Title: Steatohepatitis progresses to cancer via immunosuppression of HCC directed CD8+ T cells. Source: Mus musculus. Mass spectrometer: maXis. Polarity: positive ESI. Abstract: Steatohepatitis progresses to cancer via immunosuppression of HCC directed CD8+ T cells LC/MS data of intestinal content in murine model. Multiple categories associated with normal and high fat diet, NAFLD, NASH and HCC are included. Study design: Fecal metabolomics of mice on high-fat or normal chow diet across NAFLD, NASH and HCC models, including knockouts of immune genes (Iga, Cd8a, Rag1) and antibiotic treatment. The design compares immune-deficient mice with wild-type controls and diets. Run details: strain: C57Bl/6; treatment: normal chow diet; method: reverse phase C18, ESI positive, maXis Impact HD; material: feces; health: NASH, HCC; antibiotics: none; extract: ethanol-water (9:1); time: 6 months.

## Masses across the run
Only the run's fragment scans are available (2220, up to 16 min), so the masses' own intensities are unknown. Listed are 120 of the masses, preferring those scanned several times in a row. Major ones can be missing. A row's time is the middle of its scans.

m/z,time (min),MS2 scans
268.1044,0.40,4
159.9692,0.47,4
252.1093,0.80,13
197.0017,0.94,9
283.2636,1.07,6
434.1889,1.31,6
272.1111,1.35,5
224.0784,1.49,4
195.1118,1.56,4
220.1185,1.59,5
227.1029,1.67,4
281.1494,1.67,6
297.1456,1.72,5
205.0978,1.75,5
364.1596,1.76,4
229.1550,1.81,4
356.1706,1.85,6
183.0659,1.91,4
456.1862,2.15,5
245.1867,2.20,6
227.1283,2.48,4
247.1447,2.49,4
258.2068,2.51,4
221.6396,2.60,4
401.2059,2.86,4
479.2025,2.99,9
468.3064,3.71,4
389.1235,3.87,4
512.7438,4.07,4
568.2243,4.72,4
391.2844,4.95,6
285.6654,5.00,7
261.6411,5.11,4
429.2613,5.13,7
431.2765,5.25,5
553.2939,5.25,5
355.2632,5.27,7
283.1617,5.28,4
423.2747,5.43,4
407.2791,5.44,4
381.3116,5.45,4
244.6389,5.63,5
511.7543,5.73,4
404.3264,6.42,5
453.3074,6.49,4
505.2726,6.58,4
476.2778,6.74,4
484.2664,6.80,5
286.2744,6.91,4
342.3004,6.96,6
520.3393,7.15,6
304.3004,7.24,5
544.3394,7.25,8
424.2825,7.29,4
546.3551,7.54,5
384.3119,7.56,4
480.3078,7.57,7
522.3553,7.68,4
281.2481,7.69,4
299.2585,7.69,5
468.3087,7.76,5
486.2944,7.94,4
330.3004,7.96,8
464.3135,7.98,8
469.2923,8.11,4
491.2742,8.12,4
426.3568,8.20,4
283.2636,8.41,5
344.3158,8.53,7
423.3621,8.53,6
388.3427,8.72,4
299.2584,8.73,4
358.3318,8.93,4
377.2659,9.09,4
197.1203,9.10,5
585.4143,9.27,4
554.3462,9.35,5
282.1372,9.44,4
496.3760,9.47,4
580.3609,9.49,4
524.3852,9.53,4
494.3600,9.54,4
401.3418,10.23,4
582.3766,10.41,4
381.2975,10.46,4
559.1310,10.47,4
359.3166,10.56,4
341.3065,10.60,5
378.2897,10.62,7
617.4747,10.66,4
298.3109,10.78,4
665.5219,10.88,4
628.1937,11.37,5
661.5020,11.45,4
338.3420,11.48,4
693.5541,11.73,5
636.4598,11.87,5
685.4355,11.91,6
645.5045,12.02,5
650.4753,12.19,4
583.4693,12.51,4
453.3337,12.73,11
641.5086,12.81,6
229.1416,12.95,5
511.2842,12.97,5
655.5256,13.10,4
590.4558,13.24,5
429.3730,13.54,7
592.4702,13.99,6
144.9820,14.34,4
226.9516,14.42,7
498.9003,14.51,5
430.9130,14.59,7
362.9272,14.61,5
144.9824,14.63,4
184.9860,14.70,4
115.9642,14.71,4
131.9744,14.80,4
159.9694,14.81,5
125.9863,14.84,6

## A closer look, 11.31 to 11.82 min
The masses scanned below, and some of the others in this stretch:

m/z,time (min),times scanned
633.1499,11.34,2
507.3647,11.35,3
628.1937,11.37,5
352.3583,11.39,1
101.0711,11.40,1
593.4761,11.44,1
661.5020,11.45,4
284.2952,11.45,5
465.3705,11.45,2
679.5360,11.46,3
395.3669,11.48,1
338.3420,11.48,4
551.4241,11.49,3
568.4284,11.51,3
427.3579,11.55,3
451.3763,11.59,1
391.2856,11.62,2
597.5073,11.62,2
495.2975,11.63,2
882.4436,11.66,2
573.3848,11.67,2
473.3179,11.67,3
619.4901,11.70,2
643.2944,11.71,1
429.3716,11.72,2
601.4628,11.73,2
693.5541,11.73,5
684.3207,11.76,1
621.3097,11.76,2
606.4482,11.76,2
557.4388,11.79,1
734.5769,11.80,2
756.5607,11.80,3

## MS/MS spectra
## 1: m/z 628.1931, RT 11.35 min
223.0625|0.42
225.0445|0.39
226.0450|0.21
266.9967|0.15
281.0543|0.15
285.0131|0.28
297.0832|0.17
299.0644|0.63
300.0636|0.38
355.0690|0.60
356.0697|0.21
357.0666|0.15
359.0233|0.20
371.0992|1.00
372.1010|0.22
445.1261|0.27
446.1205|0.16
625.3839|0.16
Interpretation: Formula only (level 4): ion C27H34NO16+; adduct uncertain.
Annotated peaks: 445.1261 C26H21O7+; 371.0992 C16H19O10+; 359.0233 C13H11O12+; 357.0666 C11H17O13+; 300.0636 C19H10NO3+; 297.0832 C10H17O10+; 266.9967 C7H7O11+

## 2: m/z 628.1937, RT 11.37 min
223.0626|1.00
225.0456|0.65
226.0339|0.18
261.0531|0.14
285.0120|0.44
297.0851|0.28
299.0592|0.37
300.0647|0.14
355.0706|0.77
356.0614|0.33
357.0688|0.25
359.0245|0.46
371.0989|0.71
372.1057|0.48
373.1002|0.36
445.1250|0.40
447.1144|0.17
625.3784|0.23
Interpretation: Likely siloxane background ion.

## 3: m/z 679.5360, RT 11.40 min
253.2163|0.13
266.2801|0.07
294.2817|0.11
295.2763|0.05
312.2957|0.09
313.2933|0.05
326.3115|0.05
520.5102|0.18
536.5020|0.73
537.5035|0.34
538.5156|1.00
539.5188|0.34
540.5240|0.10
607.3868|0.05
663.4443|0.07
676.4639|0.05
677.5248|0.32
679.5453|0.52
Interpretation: Lipid PE-Cer 34:0;O3 (C36H75N2O7P, [M+H]+); chains and positions are not fixed.
Annotated peaks: 679.5453 precursor; 538.5156 C34H68NO3+; 536.5020 C34H66NO3+; 520.5102 C34H66NO2+; 295.2763 C18H35N2O+; 294.2817 C19H36NO+; 253.2163 C16H29O2+

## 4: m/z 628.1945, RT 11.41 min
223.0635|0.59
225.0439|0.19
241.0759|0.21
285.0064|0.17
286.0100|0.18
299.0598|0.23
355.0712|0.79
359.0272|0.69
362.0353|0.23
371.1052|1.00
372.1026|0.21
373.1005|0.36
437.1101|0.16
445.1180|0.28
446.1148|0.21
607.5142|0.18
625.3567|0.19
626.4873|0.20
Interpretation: Best ion formula, uncertain: C27H34NO16+. A better scan would help confirm this.
Annotated peaks: 446.1148 C14H24NO15+; 445.1180 C15H25O15+; 362.0353 C12H12NO12+; 299.0598 C9H15O11+; 285.0064 C7H9O12+

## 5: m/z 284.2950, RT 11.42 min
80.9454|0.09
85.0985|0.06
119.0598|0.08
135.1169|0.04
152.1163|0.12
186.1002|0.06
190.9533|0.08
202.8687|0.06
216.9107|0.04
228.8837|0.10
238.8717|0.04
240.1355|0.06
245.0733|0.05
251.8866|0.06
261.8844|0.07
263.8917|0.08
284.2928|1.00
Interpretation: Best ion formula, uncertain: C18H38NO+. A better scan would help confirm this.

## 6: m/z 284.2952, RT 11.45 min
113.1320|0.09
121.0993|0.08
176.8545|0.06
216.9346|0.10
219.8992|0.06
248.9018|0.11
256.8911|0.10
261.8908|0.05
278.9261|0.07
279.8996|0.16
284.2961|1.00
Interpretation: Best ion formula, uncertain: C18H38NO+.

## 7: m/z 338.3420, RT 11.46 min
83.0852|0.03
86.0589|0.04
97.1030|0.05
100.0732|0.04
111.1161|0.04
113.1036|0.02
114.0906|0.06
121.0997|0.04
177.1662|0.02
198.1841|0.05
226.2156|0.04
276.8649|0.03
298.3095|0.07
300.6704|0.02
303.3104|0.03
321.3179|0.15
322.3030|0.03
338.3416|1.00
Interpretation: Likely the lipid FA 22:1 amide (C22H43NO, [M+H]+).
Annotated peaks: 338.3416 precursor; 321.3179 C22H41O+ (loss of NH3); 298.3095 C19H40NO+ (loss of C3H4); 226.2156 C14H28NO+; 198.1841 C12H24NO+; 121.0997 C9H13+; 114.0906 C6H12NO+; 111.1161 C8H15+; 86.0589 C4H8NO+; 83.0852 C6H11+

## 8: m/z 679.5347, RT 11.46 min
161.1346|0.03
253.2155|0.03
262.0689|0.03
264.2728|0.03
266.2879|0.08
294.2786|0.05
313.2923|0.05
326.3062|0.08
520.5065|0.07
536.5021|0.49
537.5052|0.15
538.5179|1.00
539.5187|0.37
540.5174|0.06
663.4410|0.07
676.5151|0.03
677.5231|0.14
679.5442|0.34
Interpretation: Lipid PE-Cer 34:0;O3 (C36H75N2O7P, [M+H]+); chains and positions are not fixed.
Annotated peaks: 679.5442 precursor; 538.5179 C34H68NO3+; 536.5021 C34H66NO3+; 520.5065 C34H66NO2+; 326.3062 C20H40NO2+; 313.2923 C23H37+; 294.2786 C19H36NO+

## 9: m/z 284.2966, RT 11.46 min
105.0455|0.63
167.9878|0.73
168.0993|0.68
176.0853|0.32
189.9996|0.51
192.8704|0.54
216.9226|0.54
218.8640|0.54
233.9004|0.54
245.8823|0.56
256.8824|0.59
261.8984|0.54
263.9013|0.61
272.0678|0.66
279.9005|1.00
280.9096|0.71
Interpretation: Best ion formula, uncertain: C18H38NO+. A better scan would help confirm this.

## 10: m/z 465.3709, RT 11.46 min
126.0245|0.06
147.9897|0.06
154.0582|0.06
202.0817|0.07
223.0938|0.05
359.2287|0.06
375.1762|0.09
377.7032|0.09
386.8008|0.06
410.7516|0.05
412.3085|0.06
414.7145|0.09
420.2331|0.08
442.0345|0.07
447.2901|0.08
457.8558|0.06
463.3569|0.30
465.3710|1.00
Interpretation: No confident match or formula.

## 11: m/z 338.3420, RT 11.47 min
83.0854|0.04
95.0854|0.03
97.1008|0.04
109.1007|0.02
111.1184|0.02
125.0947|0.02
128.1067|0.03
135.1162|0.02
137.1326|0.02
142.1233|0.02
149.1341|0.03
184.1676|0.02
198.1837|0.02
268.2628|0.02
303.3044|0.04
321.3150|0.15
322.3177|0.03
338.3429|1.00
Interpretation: C22H44NO+; most likely C22H43NO as [M+H]+. No structure assigned.
Annotated peaks: 338.3429 precursor; 321.3150 C22H41O+ (loss of NH3); 303.3044 C22H39+ (loss of H2O + NH3); 268.2628 C17H34NO+ (loss of C5H10); 198.1837 C12H24NO+; 184.1676 C11H22NO+; 149.1341 C11H17+; 142.1233 C8H16NO+; 137.1326 C10H17+; 135.1162 C10H15+; 128.1067 C7H14NO+; 125.0947 C8H13O+; 111.1184 C8H15+; 109.1007 C8H13+; 97.1008 C7H13+; 95.0854 C7H11+; 83.0854 C6H11+

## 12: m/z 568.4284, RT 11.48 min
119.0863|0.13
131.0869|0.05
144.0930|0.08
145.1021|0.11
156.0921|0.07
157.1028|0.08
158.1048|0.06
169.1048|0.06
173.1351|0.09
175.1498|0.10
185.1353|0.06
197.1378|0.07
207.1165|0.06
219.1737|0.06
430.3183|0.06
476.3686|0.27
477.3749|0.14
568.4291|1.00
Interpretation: No annotation.

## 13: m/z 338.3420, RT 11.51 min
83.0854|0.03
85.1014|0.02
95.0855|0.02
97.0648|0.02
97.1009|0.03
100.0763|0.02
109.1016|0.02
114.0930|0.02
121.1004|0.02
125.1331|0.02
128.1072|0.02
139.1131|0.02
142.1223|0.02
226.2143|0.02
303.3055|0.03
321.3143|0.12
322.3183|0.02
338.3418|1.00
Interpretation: FA 22:1 amide, C22H43NO, [M+H]+ (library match).
Annotated peaks: 338.3418 precursor; 321.3143 C22H41O+ (loss of NH3); 303.3055 C22H39+ (loss of H2O + NH3); 226.2143 C14H28NO+; 142.1223 C8H16NO+; 139.1131 C9H15O+; 128.1072 C7H14NO+; 125.1331 C9H17+; 121.1004 C9H13+; 114.0930 C6H12NO+; 109.1016 C8H13+; 100.0763 C5H10NO+; 97.1009 C7H13+; 97.0648 C6H9O+; 95.0855 C7H11+; 85.1014 C6H13+; 83.0854 C6H11+

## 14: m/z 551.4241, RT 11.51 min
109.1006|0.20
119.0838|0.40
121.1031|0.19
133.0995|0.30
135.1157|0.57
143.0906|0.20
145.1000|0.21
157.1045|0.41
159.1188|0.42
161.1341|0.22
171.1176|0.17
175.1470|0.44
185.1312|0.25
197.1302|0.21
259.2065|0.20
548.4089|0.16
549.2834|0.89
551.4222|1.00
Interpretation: Best ion formula, uncertain: C40H55O+.

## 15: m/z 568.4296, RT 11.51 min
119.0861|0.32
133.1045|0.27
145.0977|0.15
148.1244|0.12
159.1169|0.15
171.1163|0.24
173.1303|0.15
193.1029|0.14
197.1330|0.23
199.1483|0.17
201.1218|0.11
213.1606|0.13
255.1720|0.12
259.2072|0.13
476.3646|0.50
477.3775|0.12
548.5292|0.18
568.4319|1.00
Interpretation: Small ions: 119.0861 C9H11+.

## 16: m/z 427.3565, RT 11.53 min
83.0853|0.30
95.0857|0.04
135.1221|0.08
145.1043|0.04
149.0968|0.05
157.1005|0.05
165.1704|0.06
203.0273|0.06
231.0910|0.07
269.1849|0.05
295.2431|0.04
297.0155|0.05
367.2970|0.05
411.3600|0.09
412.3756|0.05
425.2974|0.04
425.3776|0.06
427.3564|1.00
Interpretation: Best ion formula, uncertain: C29H47O2+.

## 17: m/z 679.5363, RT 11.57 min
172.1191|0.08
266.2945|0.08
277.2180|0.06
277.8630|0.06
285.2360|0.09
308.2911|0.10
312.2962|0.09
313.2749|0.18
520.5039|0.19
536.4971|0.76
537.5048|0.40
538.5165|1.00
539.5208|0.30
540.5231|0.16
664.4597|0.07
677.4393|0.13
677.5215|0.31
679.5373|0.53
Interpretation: Likely the lipid PE-Cer 34:0;O3 (C36H75N2O7P, [M+H]+). A better scan would help confirm this.
Annotated peaks: 679.5373 precursor; 538.5165 C34H68NO3+; 277.2180 C18H29O2+

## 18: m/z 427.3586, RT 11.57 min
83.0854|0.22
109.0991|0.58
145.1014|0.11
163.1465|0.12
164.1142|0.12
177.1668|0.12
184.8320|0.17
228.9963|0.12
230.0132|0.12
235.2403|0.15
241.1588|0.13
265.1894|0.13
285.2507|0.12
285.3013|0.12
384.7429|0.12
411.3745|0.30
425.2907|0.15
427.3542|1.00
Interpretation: Ion formula C29H47O2+; adduct and structure open. A better scan would help confirm this. Some main peaks are unassigned, so the spectrum may be mixed.

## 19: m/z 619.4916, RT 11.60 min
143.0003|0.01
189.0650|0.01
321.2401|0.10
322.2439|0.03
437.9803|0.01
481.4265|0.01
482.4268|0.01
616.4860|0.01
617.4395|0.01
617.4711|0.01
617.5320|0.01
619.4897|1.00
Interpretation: Best ion formula, uncertain: C38H67O6+. A better scan would help confirm this.
Annotated peaks: 619.4897 precursor; 481.4265 C30H57O4+; 321.2401 C20H33O3+

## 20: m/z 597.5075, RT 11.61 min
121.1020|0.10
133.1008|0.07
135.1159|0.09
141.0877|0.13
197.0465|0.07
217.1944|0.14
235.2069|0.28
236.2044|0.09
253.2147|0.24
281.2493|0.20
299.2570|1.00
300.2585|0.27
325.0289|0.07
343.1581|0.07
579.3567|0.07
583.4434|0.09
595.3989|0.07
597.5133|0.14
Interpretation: Best ion formula, uncertain: C36H69O6+. A better scan would help confirm this.
Annotated peaks: 597.5133 precursor; 299.2570 C18H35O3+; 281.2493 C18H33O2+; 253.2147 C16H29O2+; 235.2069 C16H27O+; 217.1944 C16H25+; 135.1159 C10H15+; 133.1008 C10H13+; 121.1020 C9H13+

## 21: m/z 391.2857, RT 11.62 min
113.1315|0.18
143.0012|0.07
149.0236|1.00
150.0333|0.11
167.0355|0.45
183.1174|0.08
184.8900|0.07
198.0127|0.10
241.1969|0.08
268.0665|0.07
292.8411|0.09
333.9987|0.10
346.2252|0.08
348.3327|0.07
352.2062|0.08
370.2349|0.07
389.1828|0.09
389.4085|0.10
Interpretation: C24H39O4+; most likely C24H38O4 as [M+H]+. No structure assigned.
Annotated peaks: 241.1969 C18H25+; 183.1174 C14H15+; 167.0355 C8H7O4+; 149.0236 C8H5O3+; 113.1315 C8H17+

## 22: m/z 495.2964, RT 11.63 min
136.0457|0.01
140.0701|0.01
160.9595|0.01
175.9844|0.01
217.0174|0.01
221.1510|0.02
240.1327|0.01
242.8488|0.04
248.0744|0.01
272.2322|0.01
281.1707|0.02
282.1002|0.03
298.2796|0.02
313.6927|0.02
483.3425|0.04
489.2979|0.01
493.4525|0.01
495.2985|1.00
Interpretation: Ion formula C29H45NaO3P+; adduct and structure open. This ion alone may not settle the call.

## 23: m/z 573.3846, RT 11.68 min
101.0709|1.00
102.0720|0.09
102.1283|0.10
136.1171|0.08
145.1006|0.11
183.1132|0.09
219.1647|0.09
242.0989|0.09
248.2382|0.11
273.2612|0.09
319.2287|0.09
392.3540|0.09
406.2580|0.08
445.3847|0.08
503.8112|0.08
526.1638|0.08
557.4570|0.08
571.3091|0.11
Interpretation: Small ions: 102.1283 C6H16N+, 101.0709 C4H9N2O+.

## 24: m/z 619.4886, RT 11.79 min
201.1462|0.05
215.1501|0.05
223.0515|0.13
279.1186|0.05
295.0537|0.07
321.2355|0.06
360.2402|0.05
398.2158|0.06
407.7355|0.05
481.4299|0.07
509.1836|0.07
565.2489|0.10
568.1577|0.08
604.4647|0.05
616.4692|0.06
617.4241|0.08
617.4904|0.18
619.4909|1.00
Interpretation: Best ion formula, uncertain: C38H67O6+. A better scan would help confirm this.

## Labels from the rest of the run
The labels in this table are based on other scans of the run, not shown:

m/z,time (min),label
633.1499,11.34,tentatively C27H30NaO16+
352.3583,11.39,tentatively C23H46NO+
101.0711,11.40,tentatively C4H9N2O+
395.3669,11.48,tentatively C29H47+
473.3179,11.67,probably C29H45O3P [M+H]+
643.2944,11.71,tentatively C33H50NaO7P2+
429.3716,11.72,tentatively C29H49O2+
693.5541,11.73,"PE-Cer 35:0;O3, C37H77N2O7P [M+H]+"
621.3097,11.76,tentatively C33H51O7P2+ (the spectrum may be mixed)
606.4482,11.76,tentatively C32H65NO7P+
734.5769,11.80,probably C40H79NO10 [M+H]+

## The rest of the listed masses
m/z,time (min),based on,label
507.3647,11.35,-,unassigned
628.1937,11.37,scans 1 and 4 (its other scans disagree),C27H34NO16+
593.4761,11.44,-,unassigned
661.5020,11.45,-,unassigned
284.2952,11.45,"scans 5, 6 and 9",tentatively C18H38NO+
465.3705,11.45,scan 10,unassigned
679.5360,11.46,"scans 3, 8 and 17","PE-Cer 34:0;O3, C36H75N2O7P [M+H]+"
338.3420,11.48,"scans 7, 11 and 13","likely FA 22:1 amide, C22H43NO [M+H]+, usually a lab contaminant"
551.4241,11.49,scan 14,tentatively C40H55O+
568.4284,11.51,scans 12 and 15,unassigned
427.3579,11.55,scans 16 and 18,tentatively C29H47O2+
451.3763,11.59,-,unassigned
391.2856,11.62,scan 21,probably C24H38O4 [M+H]+
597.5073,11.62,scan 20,tentatively C36H69O6+
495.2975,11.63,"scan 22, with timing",probably [M+Na]+ of the molecule that gives 473.3179 (C29H45O3P)
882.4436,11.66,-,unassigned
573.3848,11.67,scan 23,unassigned
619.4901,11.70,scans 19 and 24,tentatively C38H67O6+
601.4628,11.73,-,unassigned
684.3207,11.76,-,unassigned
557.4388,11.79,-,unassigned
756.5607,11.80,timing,probably [M+Na]+ of the molecule that gives 734.5769 (C40H79NO10)

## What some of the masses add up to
- At 11.67 min, 2 masses probably come from one molecule, C29H45O3P: 473.3179 [M+H]+ and 495.2975 [M+Na]+.
- At 11.80 min, 2 masses probably come from one molecule, C40H79NO10: 734.5769 [M+H]+ and 756.5607 [M+Na]+.